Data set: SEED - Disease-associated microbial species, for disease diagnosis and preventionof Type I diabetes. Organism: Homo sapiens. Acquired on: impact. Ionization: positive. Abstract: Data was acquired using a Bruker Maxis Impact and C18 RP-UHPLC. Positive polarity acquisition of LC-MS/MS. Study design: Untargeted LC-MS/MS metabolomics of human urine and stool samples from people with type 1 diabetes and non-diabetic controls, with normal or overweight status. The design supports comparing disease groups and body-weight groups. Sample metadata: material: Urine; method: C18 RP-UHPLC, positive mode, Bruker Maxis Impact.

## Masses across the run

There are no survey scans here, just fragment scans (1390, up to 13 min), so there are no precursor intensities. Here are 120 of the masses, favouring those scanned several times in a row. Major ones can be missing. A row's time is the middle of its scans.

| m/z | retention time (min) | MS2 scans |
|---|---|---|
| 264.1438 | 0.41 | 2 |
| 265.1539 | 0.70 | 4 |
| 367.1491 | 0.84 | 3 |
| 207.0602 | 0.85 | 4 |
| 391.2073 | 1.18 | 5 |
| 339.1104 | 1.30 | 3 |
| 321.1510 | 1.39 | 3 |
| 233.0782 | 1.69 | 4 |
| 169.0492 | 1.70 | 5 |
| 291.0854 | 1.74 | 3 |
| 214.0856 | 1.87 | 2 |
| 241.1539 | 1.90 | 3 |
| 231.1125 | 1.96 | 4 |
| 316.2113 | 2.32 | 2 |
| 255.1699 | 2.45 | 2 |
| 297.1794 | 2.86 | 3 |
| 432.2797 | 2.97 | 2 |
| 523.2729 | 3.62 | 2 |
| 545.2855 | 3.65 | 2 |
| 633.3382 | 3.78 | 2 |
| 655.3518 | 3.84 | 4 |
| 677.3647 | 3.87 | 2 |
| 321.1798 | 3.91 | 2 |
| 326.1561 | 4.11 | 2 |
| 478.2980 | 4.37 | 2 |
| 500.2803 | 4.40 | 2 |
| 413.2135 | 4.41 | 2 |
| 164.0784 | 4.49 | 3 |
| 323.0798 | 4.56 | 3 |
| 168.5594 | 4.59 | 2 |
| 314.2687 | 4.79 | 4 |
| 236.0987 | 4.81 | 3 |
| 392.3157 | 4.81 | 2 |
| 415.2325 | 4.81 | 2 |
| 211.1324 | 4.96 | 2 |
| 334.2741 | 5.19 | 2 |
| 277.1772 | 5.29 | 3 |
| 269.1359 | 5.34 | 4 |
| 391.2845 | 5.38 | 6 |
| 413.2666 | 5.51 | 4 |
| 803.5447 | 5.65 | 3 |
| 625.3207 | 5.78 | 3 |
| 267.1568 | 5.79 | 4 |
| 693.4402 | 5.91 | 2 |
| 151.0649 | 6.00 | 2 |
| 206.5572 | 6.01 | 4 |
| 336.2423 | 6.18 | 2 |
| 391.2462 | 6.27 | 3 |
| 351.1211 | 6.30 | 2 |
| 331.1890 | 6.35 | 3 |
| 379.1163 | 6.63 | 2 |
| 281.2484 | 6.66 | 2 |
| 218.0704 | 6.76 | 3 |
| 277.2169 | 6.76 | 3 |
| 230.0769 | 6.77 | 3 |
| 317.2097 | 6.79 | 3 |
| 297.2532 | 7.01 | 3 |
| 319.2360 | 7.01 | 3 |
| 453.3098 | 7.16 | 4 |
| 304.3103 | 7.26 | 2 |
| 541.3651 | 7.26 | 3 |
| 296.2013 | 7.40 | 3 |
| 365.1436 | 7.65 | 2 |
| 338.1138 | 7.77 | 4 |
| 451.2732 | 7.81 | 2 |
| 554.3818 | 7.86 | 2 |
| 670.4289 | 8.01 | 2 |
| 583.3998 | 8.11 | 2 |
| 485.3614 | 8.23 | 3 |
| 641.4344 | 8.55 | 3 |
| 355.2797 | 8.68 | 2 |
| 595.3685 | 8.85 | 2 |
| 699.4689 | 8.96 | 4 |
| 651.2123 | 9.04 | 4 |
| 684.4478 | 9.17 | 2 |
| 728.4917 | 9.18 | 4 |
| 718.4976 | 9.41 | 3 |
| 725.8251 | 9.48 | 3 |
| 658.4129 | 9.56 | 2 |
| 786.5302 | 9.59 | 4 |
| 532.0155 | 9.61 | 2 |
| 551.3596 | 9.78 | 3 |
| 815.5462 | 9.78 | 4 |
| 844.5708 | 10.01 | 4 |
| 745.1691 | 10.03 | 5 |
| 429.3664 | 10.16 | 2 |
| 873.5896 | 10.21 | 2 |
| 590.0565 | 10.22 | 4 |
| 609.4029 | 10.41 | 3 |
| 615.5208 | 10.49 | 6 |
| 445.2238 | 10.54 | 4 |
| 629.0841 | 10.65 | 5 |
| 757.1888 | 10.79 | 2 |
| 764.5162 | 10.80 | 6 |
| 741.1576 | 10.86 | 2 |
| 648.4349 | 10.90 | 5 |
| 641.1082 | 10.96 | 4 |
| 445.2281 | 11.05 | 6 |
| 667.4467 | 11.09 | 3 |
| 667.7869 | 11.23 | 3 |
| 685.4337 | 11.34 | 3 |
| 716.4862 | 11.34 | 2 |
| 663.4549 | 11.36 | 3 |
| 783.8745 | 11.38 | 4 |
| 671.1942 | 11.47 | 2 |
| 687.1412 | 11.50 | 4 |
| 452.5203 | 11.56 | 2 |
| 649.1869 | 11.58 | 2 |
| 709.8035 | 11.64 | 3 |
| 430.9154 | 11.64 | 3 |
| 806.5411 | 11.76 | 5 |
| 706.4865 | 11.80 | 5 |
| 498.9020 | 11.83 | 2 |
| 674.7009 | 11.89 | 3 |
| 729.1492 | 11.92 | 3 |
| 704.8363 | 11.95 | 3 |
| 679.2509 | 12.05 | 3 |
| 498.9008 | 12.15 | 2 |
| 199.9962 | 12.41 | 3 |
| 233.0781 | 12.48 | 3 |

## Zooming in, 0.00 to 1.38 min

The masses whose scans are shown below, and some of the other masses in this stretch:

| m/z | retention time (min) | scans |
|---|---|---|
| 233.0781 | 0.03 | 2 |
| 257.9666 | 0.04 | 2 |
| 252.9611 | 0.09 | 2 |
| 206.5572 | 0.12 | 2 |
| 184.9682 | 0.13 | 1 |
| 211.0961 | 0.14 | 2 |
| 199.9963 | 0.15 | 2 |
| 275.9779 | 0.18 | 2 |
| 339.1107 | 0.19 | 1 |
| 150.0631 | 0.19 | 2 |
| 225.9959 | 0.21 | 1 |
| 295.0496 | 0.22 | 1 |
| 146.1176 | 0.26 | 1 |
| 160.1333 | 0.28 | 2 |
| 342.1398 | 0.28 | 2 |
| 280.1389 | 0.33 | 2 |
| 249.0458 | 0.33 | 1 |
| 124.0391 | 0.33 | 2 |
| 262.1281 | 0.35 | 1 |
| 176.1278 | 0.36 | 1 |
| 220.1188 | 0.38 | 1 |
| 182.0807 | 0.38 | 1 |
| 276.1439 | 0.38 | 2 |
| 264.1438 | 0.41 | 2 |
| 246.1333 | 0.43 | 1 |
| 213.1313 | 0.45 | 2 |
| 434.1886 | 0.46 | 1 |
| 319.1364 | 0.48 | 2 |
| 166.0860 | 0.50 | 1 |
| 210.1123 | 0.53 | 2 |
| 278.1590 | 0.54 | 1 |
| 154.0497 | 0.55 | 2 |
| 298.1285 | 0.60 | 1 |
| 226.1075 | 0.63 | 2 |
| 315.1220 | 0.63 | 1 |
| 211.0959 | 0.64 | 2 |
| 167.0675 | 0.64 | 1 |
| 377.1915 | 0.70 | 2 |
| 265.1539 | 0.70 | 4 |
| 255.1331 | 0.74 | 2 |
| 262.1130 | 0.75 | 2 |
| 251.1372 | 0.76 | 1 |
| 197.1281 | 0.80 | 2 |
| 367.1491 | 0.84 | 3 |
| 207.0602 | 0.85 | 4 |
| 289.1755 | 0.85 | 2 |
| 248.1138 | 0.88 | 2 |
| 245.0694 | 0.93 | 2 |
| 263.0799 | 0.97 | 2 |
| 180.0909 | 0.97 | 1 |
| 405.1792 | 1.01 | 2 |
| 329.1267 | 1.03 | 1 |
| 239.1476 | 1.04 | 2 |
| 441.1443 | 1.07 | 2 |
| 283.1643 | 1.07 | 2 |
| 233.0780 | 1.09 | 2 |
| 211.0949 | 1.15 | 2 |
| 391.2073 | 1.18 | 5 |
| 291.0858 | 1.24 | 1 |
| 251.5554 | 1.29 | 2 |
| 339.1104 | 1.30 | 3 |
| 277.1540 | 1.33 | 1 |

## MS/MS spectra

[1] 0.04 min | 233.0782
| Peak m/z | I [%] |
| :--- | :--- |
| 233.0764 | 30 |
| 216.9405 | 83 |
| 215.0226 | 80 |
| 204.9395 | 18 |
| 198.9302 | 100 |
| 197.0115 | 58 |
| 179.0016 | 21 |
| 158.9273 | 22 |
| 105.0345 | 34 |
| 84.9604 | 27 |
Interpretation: Reads as inorganic or metal-containing ion. This scan alone may not settle the call.

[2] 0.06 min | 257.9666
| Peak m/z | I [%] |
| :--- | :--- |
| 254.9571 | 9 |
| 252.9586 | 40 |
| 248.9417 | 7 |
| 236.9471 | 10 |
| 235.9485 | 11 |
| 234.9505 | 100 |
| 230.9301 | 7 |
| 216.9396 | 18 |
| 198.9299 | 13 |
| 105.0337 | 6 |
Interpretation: Reads as inorganic or metal-containing ion.

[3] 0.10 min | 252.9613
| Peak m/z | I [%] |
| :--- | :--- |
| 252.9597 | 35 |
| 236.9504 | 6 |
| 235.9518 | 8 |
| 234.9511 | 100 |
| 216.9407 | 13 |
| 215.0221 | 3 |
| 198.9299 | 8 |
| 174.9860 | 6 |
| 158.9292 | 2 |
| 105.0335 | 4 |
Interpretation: Reads as inorganic or metal-containing ion.

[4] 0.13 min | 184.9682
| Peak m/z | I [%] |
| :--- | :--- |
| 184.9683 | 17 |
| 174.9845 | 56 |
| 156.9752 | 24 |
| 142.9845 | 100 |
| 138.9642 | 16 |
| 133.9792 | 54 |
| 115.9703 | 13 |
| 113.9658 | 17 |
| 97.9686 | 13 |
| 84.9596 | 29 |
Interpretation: Reads as inorganic or metal-containing ion.

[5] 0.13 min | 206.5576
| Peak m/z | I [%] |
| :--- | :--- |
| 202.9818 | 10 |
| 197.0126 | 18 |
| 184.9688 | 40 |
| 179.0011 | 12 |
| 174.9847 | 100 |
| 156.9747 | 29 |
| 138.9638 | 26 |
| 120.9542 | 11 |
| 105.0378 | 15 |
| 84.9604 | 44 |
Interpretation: Reads as inorganic or metal-containing ion.

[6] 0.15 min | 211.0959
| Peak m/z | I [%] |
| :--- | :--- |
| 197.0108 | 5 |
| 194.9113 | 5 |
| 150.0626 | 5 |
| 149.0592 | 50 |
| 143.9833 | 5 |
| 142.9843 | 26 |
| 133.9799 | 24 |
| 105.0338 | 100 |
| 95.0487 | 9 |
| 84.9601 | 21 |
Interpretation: [M+H]+ of C11H14O4, probably 2-(2-Hydroxyethoxy)ethyl benzoate, O=C(OCCOCCO)c1ccccc1. Likely class: Benzene and substituted derivatives.
Annotated peaks:
149.0592: C9H9O2+ (C2H6O2 lost)
105.0338: C7H5O+ benzoyl
95.0487: C6H7O+ (C5H8O3 lost)
Possible structures for C11H14O4 [M+H]+ (probability):
2-(2-Hydroxyethoxy)ethyl benzoate, O=C(OCCOCCO)c1ccccc1 0.72
none of these 0.28

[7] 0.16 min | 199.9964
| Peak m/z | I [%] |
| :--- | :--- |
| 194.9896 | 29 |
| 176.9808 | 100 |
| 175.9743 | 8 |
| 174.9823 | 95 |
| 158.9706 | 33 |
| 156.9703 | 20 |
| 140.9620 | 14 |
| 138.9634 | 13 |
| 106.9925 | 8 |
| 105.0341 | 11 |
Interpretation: Reads as inorganic or metal-containing ion.

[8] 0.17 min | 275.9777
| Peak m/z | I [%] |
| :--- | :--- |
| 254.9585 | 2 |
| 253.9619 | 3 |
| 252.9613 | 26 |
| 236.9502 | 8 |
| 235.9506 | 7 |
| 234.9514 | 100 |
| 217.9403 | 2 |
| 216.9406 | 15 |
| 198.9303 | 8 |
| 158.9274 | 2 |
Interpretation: Reads as inorganic or metal-containing ion.

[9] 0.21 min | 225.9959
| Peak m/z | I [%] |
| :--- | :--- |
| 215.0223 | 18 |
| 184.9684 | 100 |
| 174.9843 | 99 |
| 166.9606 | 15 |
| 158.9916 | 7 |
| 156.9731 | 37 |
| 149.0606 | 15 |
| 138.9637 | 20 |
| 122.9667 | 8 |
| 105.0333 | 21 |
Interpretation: Reads as inorganic or metal-containing ion.

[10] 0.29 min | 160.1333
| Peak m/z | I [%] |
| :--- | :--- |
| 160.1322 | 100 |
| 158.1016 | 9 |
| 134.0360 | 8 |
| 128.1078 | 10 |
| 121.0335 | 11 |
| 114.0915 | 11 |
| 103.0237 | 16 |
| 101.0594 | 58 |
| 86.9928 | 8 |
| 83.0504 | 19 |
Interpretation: Composition C8H18NO2+; not identified further.

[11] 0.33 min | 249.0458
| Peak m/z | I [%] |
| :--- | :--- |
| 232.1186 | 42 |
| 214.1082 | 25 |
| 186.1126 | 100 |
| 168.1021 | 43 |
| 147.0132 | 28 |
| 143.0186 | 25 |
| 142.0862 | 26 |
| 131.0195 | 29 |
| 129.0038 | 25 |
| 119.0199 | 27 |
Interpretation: No confident formula. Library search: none.

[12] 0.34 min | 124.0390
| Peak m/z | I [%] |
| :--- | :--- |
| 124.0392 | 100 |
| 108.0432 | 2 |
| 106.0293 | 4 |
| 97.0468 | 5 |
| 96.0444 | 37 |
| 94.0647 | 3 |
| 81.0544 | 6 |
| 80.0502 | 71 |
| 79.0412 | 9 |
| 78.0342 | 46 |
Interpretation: [M+H]+ of C6H5NO2, probably nicotinic acid, O=C(O)c1cccnc1. Likely class: Pyridines and derivatives.
Annotated peaks:
124.0392: C6H6NO2+ precursor
106.0293: C6H4NO+ (H2O lost)
96.0444: C5H6NO+ (CO lost)
80.0502: C5H6N+ (CO2 lost)
79.0412: C5H5N+•
78.0342: C5H4N+ (CH2O2 lost)
Possible structures for C6H5NO2 [M+H]+ (probability):
nicotinic acid, O=C(O)c1cccnc1 0.89
none of these 0.11

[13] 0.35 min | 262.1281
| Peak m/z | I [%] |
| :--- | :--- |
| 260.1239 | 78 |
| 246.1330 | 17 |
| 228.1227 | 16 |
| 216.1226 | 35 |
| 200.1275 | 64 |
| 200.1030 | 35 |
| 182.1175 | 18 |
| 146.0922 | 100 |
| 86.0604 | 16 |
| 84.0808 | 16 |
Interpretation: Composition C11H20NO6+; not identified further. This scan alone may not settle the call.

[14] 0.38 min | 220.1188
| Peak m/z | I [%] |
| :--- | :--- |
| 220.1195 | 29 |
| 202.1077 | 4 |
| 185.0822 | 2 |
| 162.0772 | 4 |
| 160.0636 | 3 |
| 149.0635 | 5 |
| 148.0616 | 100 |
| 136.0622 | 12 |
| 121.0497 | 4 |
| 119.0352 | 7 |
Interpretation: Tentatively Zeatin, CC(=CCNc1nc[nH]c2ncnc1-2)CO (C10H13N5O, [M+H]+).
Annotated peaks:
220.1195: C10H14N5O+ precursor
162.0772: C7H8N5+ (C3H6O lost)
148.0616: C6H6N5+ (C4H8O lost)
136.0622: C5H6N5+ (C5H8O lost)
121.0497: C5H5N4+ (C5H9NO lost)
119.0352: C5H3N4+ (C5H11NO lost)
Possible structures for C10H13N5O [M+H]+ (probability):
Zeatin, CC(=CCNc1nc[nH]c2ncnc1-2)CO 0.58
3-ethyl-1-(7H-purin-6-yl)azetidin-3-ol, CCC1(O)CN(c2ncnc3nc[nH]c23)C1 0.09
none of these 0.33

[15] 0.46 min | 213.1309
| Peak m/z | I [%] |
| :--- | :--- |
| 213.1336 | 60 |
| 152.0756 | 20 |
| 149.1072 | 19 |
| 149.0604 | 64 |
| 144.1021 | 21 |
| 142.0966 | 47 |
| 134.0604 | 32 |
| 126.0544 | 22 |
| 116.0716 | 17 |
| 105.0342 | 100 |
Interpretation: No confident formula. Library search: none.

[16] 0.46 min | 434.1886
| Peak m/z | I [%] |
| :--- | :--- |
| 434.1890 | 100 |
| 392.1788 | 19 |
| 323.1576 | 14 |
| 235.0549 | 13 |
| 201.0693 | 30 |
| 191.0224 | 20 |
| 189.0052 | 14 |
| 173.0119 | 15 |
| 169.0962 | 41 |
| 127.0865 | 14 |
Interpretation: Ion C17H32N5O4S2+, likely [M+H]+ of C17H31N5O4S2; structure open. This scan alone may not settle the call.
Annotated peaks:
434.1890: C17H32N5O4S2+ precursor
392.1788: C15H30N5O3S2+ (C2H2O lost)
323.1576: C12H27N4O2S2+ (C5H5NO2 lost)
173.0119: C4H5N4O2S+
169.0962: C8H13N2O2+
127.0865: C6H11N2O+

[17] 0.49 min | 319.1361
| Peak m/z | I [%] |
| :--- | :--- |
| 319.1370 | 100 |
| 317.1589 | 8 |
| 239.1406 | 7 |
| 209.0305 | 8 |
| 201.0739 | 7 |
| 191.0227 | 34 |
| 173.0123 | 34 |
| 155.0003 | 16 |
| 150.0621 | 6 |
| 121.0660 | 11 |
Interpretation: Best ion formula, uncertain: C12H24NaO8+. This ion alone may not settle the call.

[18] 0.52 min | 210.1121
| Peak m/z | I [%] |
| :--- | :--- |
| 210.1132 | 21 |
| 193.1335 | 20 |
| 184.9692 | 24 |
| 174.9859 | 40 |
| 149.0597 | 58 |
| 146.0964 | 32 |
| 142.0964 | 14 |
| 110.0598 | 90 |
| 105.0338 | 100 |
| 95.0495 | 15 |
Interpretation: Ion C11H16NO3+, likely [M+H]+ of C11H15NO3; structure open.
Annotated peaks:
210.1132: C11H16NO3+ precursor
149.0597: C9H9O2+ (C2H7NO lost)
146.0964: C10H12N+ (CH2O2 + H2O lost)
110.0598: C6H8NO+ (C5H8O2 lost)
105.0338: C7H5O+ (C4H11NO2 lost)
95.0495: C6H7O+ (C5H9NO2 lost)

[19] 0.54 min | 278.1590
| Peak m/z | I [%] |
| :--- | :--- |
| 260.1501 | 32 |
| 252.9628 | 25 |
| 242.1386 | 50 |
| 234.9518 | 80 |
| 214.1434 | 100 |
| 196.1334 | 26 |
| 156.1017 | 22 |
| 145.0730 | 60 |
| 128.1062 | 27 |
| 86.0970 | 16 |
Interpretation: Best ion formula, uncertain: C12H24NO6+.
Annotated peaks:
260.1501: C12H22NO5+ (H2O lost)
242.1386: C12H20NO4+ (2 H2O lost)
214.1434: C11H20NO3+ (CH2O2 + H2O lost)
196.1334: C11H18NO2+
156.1017: C8H14NO2+ (C4H10O4 lost)
128.1062: C7H14NO+ (C5H10O5 lost)
86.0970: C5H12N+ (C7H12O6 lost)

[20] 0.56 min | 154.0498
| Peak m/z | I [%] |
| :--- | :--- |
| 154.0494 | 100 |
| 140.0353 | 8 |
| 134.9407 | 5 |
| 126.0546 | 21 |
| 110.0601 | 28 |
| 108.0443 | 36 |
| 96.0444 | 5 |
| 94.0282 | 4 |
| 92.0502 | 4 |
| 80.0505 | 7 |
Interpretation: Ion C7H8NO3+, likely [M+H]+ of C7H7NO3; structure open. Likely class: Pyridines and derivatives.
Annotated peaks:
154.0494: C7H8NO3+ precursor
126.0546: C6H8NO2+ (CO lost)
110.0601: C6H8NO+ (CO2 lost)
108.0443: C6H6NO+ (CH2O2 lost)
96.0444: C5H6NO+ (C2H2O2 lost)
94.0282: C5H4NO+ (C2H4O2 lost)
92.0502: C6H6N+ (CH2O3 lost)
80.0505: C5H6N+ (C2H2O3 lost)
Possible structures for C7H7NO3 [M+H]+ (probability):
1-Methyl-6-oxo-1,6-dihydropyridine-3-carboxylic acid, Cn1cc(C(=O)O)ccc1=O 0.18
none of these 0.82

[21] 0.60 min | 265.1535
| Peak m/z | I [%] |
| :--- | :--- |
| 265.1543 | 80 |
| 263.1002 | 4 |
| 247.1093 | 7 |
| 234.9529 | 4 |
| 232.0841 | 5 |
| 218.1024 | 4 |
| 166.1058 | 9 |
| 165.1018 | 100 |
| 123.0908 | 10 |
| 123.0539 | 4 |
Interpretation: Candidate ion formulas, none certain: C14H21N2O3+, score 0.18. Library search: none.

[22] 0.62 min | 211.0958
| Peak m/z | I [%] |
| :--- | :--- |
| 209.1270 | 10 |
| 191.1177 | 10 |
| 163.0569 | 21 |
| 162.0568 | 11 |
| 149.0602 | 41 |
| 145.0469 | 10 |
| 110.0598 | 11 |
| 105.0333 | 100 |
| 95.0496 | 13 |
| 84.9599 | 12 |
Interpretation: Ion C11H15O4+, likely [M+H]+ of C11H14O4; structure open. Likely class: Benzene and substituted derivatives.
Annotated peaks:
149.0602: C9H9O2+ (C2H6O2 lost)
105.0333: C7H5O+ (C4H10O3 lost)
95.0496: C6H7O+ (C5H8O3 lost)
Possible structures for C11H14O4 [M+H]+ (probability):
2-(2-Hydroxyethoxy)ethyl benzoate, O=C(OCCOCCO)c1ccccc1 0.14
2,3-dihydroxybutyl benzoate, CC(O)C(O)COC(=O)c1ccccc1 0.12
2,4-dihydroxybutyl benzoate, O=C(OCC(O)CCO)c1ccccc1 0.05
(2-hydroxy-3-methoxypropyl) benzoate, COCC(O)COC(=O)c1ccccc1 0.03
none of these 0.66

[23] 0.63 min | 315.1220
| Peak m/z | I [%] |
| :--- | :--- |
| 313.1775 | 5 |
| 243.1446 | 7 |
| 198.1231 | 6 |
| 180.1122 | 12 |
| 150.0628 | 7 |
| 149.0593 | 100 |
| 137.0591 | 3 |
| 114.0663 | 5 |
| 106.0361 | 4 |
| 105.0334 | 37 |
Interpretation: [M+H]+ of C18H18O5, probably Diethylene glycol dibenzoate, O=C(OCCOCCOC(=O)c1ccccc1)c1ccccc1. This scan alone may not settle the call.
Annotated peaks:
149.0593: C9H9O2+ (C9H10O3 lost)
105.0334: C7H5O+ benzoyl
Possible structures for C18H18O5 [M+H]+ (probability):
Diethylene glycol dibenzoate, O=C(OCCOCCOC(=O)c1ccccc1)c1ccccc1 0.87
none of these 0.13

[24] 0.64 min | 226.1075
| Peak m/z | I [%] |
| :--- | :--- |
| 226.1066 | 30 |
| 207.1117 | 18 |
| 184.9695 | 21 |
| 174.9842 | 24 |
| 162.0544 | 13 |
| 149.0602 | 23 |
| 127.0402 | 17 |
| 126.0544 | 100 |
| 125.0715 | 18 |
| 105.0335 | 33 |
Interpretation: Ion C11H16NO4+, likely [M+H]+ of C11H15NO4; structure open.
Annotated peaks:
226.1066: C11H16NO4+ precursor
162.0544: C9H8NO2+
149.0602: C9H9O2+ (C2H7NO2 lost)
126.0544: C6H8NO2+ (C5H8O2 lost)
105.0335: C7H5O+ (C4H11NO3 lost)

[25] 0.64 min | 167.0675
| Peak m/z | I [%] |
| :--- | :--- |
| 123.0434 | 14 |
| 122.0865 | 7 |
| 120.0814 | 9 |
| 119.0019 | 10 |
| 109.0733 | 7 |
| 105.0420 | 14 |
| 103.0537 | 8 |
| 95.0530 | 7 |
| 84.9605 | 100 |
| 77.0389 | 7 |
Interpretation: Reads as inorganic or metal-containing ion. This scan alone may not settle the call.

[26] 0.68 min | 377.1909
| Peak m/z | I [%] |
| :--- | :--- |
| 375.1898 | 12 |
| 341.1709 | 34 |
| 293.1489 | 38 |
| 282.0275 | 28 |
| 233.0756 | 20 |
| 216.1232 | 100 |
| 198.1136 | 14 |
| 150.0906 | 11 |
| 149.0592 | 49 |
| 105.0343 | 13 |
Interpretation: Ion C16H29N2O8+, likely [M+H]+ of C16H28N2O8; structure open.
Annotated peaks:
341.1709: C16H25N2O6+ (2 H2O lost)
293.1489: C15H21N2O4+
233.0756: C8H13N2O6+ (C8H16O2 lost)
216.1232: C10H18NO4+ (C6H11NO4 lost)
198.1136: C13H14N2+•
150.0906: C9H12NO+
149.0592: C9H9O2+
105.0343: C7H5O+

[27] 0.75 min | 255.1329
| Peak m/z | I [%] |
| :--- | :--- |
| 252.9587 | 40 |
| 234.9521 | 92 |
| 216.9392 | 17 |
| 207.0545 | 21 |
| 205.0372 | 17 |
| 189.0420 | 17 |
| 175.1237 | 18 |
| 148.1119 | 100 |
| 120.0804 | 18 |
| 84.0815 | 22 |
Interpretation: Best ion formula, uncertain: C12H19N2O4+. This scan alone may not settle the call. Some main peaks are unassigned, so the spectrum may be mixed.

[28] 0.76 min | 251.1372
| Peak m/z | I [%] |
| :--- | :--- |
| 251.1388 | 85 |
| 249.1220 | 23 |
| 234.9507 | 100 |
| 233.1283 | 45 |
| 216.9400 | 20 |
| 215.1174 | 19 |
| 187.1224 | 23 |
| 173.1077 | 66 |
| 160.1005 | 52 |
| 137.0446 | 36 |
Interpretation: No confident formula. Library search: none.

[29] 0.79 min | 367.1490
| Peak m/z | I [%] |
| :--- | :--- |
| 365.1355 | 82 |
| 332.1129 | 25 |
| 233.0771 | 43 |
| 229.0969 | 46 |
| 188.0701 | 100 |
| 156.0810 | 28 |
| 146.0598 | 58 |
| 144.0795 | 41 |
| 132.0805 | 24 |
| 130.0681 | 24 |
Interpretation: Tentatively 1-beta-D-Glucopyranosyl-L-tryptophan, NC(Cc1cn(C2OC(CO)C(O)C(O)C2O)c2ccccc12)C(=O)O (C17H22N2O7, [M+H]+). Likely class: Nucleoside and nucleotide analogues.
Annotated peaks:
332.1129: C17H18NO6+ (H2O + NH3 lost)
233.0771: C8H13N2O6+ (C9H10O lost)
229.0969: C13H13N2O2+ (C4H10O5 lost)
188.0701: C11H10NO2+ (C6H13NO5 lost)
156.0810: C11H10N+
146.0598: C9H8NO+
144.0795: C10H10N+
132.0805: C9H10N+
Possible structures for C17H22N2O7 [M+H]+ (probability):
1-beta-D-Glucopyranosyl-L-tryptophan, NC(Cc1cn(C2OC(CO)C(O)C(O)C2O)c2ccccc12)C(=O)O 0.67
Tryptophan 2-C-mannoside, NC(Cc1c(C2OC(CO)C(O)C(O)C2O)[nH]c2ccccc12)C(=O)O 0.09
none of these 0.24

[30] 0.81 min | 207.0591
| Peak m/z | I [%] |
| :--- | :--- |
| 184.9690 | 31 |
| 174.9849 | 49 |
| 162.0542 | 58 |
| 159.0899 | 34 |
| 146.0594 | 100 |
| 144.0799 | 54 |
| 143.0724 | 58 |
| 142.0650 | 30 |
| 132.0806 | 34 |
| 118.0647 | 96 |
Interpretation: Likely calcium adduct ion: CaC6H17NO2S+.

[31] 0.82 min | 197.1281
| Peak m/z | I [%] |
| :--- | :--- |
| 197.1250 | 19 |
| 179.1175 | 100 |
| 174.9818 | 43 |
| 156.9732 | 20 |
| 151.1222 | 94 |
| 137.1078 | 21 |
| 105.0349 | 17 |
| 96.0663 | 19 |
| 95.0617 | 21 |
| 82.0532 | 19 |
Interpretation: Ion C10H17N2O2+, likely [M+H]+ of C10H16N2O2; structure open.
Annotated peaks:
179.1175: C10H15N2O+ (H2O lost)
151.1222: C9H15N2+ (CH2O2 lost)
137.1078: C8H13N2+ (C2H4O2 lost)
Possible structures for C10H16N2O2 [M+H]+ (probability):
7-(1H-imidazol-2-yl)heptanoic acid, O=C(O)CCCCCCc1ncc[nH]1 0.15
7-(1H-imidazol-5-yl)heptanoic acid, O=C(O)CCCCCCc1cnc[nH]1 0.08
none of these 0.77

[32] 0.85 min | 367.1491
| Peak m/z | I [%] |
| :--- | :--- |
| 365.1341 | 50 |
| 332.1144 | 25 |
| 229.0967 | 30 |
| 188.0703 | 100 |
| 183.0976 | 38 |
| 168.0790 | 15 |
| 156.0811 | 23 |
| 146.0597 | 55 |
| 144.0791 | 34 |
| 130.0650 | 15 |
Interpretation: Ion C17H23N2O7+, likely [M+H]+ of C17H22N2O7; structure open.
Annotated peaks:
332.1144: C17H18NO6+ (H2O + NH3 lost)
229.0967: C13H13N2O2+ (C4H10O5 lost)
188.0703: C11H10NO2+ (C6H13NO5 lost)
183.0976: C5H15N2O5+ (C12H8O2 lost)
168.0790: C9H12O3+•
156.0811: C11H10N+
146.0597: C9H8NO+
130.0650: C9H8N+

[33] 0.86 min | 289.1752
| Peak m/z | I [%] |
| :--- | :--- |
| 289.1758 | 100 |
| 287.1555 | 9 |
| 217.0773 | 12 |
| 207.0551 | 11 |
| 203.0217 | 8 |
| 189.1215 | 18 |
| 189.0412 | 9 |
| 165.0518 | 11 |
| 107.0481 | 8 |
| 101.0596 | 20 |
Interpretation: No confident formula. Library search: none.

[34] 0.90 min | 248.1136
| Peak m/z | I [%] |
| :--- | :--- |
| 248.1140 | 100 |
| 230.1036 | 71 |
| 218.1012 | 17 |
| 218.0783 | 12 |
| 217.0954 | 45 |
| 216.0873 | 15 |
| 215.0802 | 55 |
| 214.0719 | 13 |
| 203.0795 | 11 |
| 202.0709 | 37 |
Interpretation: Ion C11H14N5O2+, likely [M+H]+ of C11H13N5O2; structure open. This scan alone may not settle the call.
Annotated peaks:
248.1140: C11H14N5O2+ precursor
230.1036: C11H12N5O+ (H2O lost)
218.0783: C10H10N4O2+•
217.0954: C10H11N5O+•
216.0873: C10H10N5O+ (CH4O lost)
215.0802: C10H9N5O+•
214.0719: C10H8N5O+
203.0795: C9H9N5O+•
202.0709: C9H8N5O+ (C2H6O lost)
Possible structures for C11H13N5O2 [M+H]+ (probability):
CC(CO)c1cn2c3nc[nH]c3c(=O)n(C)c2n1 (in silico) 0.12
none of these 0.88

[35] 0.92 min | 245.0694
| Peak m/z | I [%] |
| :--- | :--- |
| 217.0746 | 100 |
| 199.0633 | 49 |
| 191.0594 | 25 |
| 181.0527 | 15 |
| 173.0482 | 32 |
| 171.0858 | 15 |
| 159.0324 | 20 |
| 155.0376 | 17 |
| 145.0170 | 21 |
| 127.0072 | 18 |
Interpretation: Reads as metal adduct ion. This scan alone may not settle the call.

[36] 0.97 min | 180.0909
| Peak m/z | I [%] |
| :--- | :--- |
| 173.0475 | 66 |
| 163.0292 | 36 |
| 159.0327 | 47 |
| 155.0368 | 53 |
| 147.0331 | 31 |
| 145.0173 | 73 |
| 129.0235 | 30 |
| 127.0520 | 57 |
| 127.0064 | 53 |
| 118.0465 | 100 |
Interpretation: Likely calcium adduct ion: CaC5H18NO3+.

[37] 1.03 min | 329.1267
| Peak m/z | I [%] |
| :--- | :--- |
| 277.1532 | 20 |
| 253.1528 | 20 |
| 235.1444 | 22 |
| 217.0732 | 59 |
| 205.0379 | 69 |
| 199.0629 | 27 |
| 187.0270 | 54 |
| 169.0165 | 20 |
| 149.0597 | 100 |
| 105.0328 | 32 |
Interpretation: Reads as metal adduct ion.

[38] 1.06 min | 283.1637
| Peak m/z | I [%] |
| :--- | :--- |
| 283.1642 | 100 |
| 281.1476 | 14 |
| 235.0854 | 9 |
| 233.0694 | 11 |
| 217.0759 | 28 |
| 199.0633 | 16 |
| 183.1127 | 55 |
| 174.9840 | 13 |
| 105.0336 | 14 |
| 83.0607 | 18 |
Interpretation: Low-mass fragments fit 83.0607 C4H7N2+. No confident formula. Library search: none.

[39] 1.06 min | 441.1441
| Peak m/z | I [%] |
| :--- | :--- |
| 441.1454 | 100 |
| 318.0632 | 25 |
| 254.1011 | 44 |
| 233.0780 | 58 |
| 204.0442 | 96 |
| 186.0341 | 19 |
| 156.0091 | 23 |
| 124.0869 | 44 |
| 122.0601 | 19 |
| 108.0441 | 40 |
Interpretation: [M+H]+ of C18H24N4O7S, probably Cc1cc(C)nc(NS(=O)(=O)c2ccc(NC3OC(CO)C(O)C(O)C3O)cc2)n1.
Annotated peaks:
441.1454: C18H25N4O7S+ precursor
318.0632: C12H16NO7S+ (C6H9N3 lost)
233.0780: C8H13N2O6+
124.0869: C6H10N3+
122.0601: C7H8NO+
108.0441: C6H6NO+
Possible structures for C18H24N4O7S [M+H]+ (probability):
Cc1cc(C)nc(NS(=O)(=O)c2ccc(NC3OC(CO)C(O)C(O)C3O)cc2)n1 0.70
none of these 0.30

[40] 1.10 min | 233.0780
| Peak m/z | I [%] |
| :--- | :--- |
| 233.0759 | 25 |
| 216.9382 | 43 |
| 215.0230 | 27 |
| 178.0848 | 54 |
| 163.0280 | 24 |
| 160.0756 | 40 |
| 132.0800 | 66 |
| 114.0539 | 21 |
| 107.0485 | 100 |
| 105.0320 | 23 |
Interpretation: Best ion formula, uncertain: C11H14NaO4+. This ion alone may not settle the call. Some main peaks are unassigned, so the spectrum may be mixed.

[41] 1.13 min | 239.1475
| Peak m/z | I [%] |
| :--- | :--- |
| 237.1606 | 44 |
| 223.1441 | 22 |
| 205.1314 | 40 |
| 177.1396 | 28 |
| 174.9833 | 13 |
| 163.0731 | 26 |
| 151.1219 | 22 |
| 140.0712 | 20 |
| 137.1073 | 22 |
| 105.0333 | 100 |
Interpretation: No confident formula. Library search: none.

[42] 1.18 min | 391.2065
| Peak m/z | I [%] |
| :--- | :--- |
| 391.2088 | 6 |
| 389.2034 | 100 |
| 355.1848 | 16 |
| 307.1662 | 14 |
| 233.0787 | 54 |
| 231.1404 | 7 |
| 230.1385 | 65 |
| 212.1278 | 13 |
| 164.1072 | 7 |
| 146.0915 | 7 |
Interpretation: Ion C17H31N2O8+, likely [M+H]+ of C17H30N2O8; structure open.

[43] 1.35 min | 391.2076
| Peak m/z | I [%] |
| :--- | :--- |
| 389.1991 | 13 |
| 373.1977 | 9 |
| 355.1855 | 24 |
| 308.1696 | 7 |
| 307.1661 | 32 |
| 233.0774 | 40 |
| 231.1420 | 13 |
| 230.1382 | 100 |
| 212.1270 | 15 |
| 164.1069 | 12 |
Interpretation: Ion C17H31N2O8+, likely [M+H]+ of C17H30N2O8; structure open.
Annotated peaks:
373.1977: C17H29N2O7+ (H2O lost)
355.1855: C17H27N2O6+ (2 H2O lost)
307.1661: C16H23N2O4+
233.0774: C8H13N2O6+ (C9H18O2 lost)
230.1382: C11H20NO4+ (C6H11NO4 lost)
212.1270: C11H18NO3+ (C6H13NO5 lost)
164.1069: C10H14NO+
Possible structures for C17H30N2O8 [M+H]+ (probability):
CC(C)CC(NCC(=O)C(O)C(O)C(O)CO)C(=O)N1CCCC1C(=O)O (in silico) 0.17
CCC(C)C(NCC(=O)C(O)C(O)C(O)CO)C(=O)N1CCCC1C(=O)O (in silico) 0.03
none of these 0.80

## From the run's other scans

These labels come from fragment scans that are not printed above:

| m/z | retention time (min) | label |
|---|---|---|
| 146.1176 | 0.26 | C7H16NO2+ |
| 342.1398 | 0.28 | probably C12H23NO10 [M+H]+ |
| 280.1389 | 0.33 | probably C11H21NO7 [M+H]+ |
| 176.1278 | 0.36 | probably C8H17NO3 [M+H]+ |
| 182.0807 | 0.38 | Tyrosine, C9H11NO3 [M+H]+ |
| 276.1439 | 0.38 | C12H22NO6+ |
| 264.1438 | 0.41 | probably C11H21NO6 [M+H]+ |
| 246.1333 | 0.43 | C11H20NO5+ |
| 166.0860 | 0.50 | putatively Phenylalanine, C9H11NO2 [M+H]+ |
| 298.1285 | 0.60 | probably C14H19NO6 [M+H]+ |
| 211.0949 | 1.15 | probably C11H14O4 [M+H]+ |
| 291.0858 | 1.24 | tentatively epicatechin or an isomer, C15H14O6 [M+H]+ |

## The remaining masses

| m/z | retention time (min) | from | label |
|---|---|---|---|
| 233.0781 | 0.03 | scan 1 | probably an inorganic or metal-containing ion |
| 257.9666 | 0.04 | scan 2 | probably an inorganic or metal-containing ion |
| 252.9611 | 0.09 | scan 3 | probably an inorganic or metal-containing ion |
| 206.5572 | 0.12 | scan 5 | probably an inorganic or metal-containing ion |
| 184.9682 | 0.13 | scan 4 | probably an inorganic or metal-containing ion |
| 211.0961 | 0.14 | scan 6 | likely 2-(2-Hydroxyethoxy)ethyl benzoate, C11H14O4 [M+H]+, usually a lab contaminant |
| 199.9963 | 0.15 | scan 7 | probably an inorganic or metal-containing ion |
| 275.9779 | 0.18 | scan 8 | probably an inorganic or metal-containing ion |
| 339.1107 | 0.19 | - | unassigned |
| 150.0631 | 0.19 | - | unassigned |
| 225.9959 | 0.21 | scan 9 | probably an inorganic or metal-containing ion |
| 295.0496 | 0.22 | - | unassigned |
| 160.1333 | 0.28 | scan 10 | probably C8H18NO2+ |
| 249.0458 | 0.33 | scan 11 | unassigned |
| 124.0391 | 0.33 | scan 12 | likely nicotinic acid, C6H5NO2 [M+H]+ |
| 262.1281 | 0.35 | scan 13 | probably C11H20NO6+ |
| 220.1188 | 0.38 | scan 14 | tentatively Zeatin, C10H13N5O [M+H]+ |
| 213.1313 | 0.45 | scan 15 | unassigned |
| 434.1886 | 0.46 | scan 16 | probably C17H31N5O4S2 [M+H]+ |
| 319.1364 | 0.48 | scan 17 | tentatively C12H24NaO8+ |
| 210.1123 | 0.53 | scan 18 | probably C11H15NO3 [M+H]+ |
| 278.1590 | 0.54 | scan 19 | tentatively C12H24NO6+ |
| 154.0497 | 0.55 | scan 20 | probably C7H7NO3 [M+H]+ |
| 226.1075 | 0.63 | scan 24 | probably C11H15NO4 [M+H]+ |
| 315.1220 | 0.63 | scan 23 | likely Diethylene glycol dibenzoate, C18H18O5 [M+H]+, usually a lab contaminant |
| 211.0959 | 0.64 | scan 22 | probably C11H14O4 [M+H]+ |
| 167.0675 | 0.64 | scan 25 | probably an inorganic or metal-containing ion |
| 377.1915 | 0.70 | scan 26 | probably C16H28N2O8 [M+H]+ |
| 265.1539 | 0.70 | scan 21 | unassigned |
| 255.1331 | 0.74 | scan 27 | tentatively C12H19N2O4+ (the spectrum may be mixed) |
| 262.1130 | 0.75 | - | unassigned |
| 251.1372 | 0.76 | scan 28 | unassigned |
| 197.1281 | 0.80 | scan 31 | probably C10H16N2O2 [M+H]+ |
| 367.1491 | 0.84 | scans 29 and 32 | tentatively 1-beta-D-Glucopyranosyl-L-tryptophan, C17H22N2O7 [M+H]+ |
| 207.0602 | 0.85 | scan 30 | probably a calcium adduct ion |
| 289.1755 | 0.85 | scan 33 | unassigned |
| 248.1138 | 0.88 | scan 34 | probably C11H13N5O2 [M+H]+ |
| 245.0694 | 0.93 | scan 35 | probably a metal adduct ion |
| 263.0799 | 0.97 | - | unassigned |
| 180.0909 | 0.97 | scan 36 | probably a calcium adduct ion |
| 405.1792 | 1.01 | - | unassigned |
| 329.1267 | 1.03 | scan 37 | probably a metal adduct ion |
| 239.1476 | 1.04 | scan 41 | unassigned |
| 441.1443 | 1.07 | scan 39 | likely Cc1cc(C)nc(NS(=O)(=O)c2ccc(NC3OC(CO)C(O)C(O)C3O)cc2)n1, C18H24N4O7S [M+H]+ |
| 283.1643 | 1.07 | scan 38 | unassigned |
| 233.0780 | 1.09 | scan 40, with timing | probably [M+Na]+ of the molecule that gives 211.0949 (C11H14O4) |
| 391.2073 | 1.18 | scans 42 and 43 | probably C17H30N2O8 [M+H]+ |
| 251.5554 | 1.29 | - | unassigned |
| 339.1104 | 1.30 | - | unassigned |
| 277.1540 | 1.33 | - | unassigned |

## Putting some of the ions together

- At 1.15 min, 2 masses probably come from one molecule, C11H14O4: 211.0949 [M+H]+ and 233.0780 [M+Na]+.